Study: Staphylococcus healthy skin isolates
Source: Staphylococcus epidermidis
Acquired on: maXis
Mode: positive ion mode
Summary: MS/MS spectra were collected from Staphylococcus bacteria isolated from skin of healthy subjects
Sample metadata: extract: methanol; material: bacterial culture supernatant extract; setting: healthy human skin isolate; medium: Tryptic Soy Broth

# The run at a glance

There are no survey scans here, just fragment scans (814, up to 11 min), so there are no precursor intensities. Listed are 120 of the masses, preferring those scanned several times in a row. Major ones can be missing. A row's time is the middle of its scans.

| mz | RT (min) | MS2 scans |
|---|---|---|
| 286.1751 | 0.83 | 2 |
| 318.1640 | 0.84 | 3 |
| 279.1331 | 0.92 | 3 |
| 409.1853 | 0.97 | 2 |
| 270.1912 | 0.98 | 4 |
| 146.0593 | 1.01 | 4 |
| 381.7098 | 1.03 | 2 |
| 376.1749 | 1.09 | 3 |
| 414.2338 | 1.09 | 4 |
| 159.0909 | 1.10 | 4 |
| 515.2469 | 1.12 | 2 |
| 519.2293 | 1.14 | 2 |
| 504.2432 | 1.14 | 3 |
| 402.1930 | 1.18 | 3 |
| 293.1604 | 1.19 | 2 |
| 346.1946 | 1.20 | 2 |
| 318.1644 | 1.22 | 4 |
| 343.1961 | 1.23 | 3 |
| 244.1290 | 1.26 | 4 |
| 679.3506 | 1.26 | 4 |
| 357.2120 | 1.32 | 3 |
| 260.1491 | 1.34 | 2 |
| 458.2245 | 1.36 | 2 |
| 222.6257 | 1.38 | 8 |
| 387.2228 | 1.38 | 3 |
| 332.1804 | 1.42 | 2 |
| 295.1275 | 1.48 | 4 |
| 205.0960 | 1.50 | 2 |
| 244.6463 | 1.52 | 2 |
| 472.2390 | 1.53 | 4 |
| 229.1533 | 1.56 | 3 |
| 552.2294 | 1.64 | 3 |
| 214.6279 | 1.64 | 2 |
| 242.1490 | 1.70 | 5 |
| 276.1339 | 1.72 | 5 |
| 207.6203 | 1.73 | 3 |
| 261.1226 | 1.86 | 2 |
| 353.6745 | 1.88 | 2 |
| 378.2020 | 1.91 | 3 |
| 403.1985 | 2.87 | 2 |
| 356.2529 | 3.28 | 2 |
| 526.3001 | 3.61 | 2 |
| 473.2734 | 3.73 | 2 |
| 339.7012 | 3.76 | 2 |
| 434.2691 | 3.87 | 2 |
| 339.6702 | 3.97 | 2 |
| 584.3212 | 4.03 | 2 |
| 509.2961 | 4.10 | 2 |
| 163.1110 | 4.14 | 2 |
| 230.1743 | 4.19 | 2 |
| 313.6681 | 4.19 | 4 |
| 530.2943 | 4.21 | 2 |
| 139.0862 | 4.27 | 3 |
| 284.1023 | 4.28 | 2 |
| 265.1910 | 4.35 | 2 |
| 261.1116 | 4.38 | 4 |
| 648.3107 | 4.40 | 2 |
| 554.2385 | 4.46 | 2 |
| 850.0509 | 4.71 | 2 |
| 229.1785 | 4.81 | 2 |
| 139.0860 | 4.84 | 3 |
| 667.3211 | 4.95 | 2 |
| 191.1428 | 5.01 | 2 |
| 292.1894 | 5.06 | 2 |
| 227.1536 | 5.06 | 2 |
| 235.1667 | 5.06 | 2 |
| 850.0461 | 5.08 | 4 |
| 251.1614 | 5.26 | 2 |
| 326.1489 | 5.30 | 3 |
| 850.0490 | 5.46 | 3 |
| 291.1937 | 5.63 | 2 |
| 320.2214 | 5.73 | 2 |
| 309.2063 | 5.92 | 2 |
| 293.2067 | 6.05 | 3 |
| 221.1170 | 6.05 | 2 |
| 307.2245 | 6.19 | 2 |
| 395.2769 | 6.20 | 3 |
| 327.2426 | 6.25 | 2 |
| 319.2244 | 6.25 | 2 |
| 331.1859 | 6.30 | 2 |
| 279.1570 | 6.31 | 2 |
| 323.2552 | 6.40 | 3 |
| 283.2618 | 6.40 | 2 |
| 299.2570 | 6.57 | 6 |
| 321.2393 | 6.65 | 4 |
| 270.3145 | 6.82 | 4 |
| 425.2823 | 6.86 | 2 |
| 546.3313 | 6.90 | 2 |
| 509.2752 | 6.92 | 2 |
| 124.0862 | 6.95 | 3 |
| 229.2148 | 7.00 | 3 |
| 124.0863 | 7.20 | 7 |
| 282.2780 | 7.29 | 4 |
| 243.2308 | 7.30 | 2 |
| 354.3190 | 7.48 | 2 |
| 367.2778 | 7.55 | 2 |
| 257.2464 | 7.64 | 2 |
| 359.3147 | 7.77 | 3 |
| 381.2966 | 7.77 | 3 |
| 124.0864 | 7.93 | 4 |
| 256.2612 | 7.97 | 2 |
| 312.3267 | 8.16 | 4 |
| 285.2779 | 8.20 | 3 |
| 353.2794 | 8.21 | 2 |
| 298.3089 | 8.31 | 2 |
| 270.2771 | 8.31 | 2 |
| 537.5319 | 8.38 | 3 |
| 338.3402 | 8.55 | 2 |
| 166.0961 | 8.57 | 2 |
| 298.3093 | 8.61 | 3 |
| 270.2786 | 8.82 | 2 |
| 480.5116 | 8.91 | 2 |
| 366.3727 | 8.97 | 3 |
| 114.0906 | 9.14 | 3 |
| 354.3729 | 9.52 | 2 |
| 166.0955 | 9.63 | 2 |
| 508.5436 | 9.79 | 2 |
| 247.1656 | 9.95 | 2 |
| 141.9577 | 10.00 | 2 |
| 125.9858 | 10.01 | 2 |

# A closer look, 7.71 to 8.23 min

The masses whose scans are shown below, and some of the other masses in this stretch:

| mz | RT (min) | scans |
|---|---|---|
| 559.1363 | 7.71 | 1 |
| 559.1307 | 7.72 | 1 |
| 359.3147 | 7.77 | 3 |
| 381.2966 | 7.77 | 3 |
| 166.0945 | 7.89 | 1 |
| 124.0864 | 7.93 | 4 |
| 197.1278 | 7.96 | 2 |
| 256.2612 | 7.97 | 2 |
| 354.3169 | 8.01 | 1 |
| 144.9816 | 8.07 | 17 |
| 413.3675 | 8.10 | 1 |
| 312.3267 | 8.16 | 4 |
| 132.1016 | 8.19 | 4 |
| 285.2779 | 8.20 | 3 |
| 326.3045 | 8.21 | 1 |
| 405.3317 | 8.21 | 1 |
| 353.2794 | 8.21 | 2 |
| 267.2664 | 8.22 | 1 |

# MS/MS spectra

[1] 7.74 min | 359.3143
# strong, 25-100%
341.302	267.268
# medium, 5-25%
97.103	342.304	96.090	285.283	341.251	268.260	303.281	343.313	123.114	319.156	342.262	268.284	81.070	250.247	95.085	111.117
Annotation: A weak lead: MG 18:0, C21H42O4, [M+H]+. A better scan would help confirm this. Confidence 0.60.
Peaks: 341.302 = C21H41O3+ | 267.268 = C18H35O+ | 111.117 = C8H15+ | 95.085 = C7H11+ | 81.070 = C6H9+

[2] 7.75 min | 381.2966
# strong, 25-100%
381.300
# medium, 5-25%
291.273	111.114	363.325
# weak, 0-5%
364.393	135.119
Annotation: Appears at about the same time as scan 1, and together they fit one molecule, C21H42O4, as [M+H]+ there and [M+Na]+ here. The ion is then C21H42NaO4+.

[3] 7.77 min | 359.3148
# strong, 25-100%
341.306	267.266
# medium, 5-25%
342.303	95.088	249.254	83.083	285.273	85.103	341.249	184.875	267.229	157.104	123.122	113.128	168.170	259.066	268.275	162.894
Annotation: A weak lead: MG 18:0, C21H42O4, [M+H]+. A better scan would help confirm this. Confidence 0.60.
Peaks: 341.306 = C21H41O3+ | 267.266 = C18H35O+ | 249.254 = C18H33+

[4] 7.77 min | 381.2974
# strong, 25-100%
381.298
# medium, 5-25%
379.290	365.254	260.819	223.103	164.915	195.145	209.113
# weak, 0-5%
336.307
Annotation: Comes out with scan 1, and together they fit one molecule, C21H42O4, as [M+H]+ there and [M+Na]+ here. So this ion is probably C21H42NaO4+.

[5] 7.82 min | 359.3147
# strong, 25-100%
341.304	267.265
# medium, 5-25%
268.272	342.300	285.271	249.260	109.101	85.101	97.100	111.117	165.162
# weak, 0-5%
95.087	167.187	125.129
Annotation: Composition C21H43O4+; not identified further. A better scan would help confirm this. Much of the strong signal is not assigned to this ion.

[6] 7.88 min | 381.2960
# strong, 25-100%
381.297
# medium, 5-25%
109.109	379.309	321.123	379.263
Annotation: Elutes with scan 1, and the two masses fit one molecule, C21H42O4, as [M+H]+ there and [M+Na]+ here. That would make the ion C21H42NaO4+.

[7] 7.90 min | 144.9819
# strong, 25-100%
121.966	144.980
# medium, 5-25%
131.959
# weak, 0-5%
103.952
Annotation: Reads as inorganic or metal-containing ion. Confidence 0.80.

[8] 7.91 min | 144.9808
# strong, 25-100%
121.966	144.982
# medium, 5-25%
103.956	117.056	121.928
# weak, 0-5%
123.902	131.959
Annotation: Reads as inorganic or metal-containing ion. Confidence 0.80.

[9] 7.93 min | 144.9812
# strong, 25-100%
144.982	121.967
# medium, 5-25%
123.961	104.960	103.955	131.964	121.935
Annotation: Reads as inorganic or metal-containing ion. Confidence 0.80.

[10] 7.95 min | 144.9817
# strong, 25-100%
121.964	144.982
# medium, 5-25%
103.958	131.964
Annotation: Reads as inorganic or metal-containing ion. Confidence 0.80.

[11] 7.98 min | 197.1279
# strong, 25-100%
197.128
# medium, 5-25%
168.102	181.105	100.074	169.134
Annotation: C10H17N2O2+; most likely C10H16N2O2 as [M+H]+. No structure assigned. Confidence 0.85.
Candidates for C10H16N2O2 [M+H]+, with the chance of each: 27% CCCCN1C(=O)C2CNCC2C1=O | 10% N-Acetylloline, CC(=O)N(C)C1C2CN3CCC(O2)C13 | 6% CC12CNCC(C)(CN(C=O)C1)C2=O | 57% something else
Peaks: 197.128 = C10H17N2O2+ precursor | 169.134 = C9H17N2O+ | 168.102 = C9H14NO2+ | 100.074 = C5H10NO+

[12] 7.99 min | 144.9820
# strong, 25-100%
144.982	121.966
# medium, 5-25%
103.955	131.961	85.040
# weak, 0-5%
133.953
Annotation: Best ion formula, uncertain: C5H2N2NaS+. A better scan would help confirm this. Much of the strong signal is not assigned to this ion.

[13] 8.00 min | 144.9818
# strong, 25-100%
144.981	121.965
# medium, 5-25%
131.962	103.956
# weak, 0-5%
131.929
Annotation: Reads as inorganic or metal-containing ion. Confidence 0.80.

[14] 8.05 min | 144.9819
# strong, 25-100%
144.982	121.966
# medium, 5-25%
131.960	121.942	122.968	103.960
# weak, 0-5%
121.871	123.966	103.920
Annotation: Reads as inorganic or metal-containing ion. Confidence 0.80.

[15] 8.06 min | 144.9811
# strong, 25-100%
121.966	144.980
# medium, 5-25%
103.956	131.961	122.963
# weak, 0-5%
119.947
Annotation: Reads as inorganic or metal-containing ion. Confidence 0.80.

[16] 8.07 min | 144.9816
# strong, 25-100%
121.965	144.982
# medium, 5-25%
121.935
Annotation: Best ion formula, uncertain: C2H7ClO3P+. Much of the strong signal is not assigned to this ion.

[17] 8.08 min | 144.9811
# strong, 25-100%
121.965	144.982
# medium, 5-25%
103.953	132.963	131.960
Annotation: Reads as inorganic or metal-containing ion. Confidence 0.80.

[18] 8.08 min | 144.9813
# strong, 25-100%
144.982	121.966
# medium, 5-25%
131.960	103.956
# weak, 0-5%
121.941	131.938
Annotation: Reads as inorganic or metal-containing ion. Confidence 0.80.

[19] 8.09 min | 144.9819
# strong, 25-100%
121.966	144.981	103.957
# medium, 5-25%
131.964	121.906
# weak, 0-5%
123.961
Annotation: Reads as inorganic or metal-containing ion. Confidence 0.80.

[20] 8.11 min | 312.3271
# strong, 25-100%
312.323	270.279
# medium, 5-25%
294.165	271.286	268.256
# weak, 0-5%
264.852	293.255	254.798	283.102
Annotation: Best ion formula, uncertain: C20H42NO+. A better scan would help confirm this. Confidence 0.90.
Candidates for C20H41NO [M+H]+, with the chance of each: 11% N-propylheptadecanamide, CCCCCCCCCCCCCCCCC(=O)NCCC | 3% N-propan-2-ylheptadecanamide, CCCCCCCCCCCCCCCCC(=O)NC(C)C | 86% something else
Peaks: 312.323 = C20H42NO+ precursor | 270.279 = C17H36NO+

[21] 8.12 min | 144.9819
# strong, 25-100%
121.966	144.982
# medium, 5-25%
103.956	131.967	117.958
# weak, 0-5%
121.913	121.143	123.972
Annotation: Composition C5H2N2NaS+; not identified further. A better scan would help confirm this. Much of the strong signal is not assigned to this ion.

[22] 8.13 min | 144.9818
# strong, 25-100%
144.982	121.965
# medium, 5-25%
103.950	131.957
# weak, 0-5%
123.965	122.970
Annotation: Composition C5H2N2NaS+; not identified further. A better scan would help confirm this.

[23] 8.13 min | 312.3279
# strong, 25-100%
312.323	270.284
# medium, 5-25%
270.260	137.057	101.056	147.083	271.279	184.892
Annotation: Best ion formula, uncertain: C20H42NO+. A better scan would help confirm this. Much of the strong signal is not assigned to this ion.

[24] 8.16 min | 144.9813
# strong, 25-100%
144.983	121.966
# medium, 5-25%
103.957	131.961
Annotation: Reads as inorganic or metal-containing ion. Confidence 0.80.

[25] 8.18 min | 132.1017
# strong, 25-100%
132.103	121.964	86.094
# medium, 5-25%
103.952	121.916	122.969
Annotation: Best ion formula, uncertain: C6H14NO2+.

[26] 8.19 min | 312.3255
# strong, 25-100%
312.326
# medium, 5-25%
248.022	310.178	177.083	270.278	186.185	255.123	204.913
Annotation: Best ion formula, uncertain: C20H42NO+. A better scan would help confirm this.

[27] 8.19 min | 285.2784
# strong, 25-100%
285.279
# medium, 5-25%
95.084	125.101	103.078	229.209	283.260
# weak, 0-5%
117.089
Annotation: [M+H]+ of C18H36O2; probably Methyl heptadecanoate, CCCCCCCCCCCCCCCCC(=O)OC or a near isomer.

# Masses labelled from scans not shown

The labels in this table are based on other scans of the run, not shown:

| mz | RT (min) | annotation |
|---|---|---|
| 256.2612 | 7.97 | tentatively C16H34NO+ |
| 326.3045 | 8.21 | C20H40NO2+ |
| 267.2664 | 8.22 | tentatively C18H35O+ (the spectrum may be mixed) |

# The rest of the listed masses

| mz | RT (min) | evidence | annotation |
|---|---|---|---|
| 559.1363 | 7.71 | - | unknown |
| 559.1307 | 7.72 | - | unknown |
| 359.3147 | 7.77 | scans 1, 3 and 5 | tentatively MG 18:0, C21H42O4 [M+H]+ |
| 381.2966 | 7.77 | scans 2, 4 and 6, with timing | probably [M+Na]+ of the molecule that gives 359.3147 (tentatively MG 18:0) |
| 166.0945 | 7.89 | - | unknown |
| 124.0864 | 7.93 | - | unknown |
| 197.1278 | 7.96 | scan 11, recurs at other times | probably C10H16N2O2 [M+H]+ (perhaps background, or a peak's tail) |
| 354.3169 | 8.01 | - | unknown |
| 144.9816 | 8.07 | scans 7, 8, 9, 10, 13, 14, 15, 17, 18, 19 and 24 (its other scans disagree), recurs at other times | probably an inorganic or metal-containing ion (perhaps background, or a peak's tail) |
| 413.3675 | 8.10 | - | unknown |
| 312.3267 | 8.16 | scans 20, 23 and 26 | tentatively C20H42NO+ |
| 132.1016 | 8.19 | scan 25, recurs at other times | tentatively C6H14NO2+ (perhaps background, or a peak's tail) |
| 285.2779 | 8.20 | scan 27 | likely Methyl heptadecanoate or an isomer, C18H36O2 [M+H]+, often an added standard |
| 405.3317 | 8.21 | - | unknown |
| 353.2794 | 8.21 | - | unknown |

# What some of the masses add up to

- At 7.77 min, 2 masses probably come from one molecule, tentatively MG 18:0 (C21H42O4): 359.3147 [M+H]+ and 381.2966 [M+Na]+.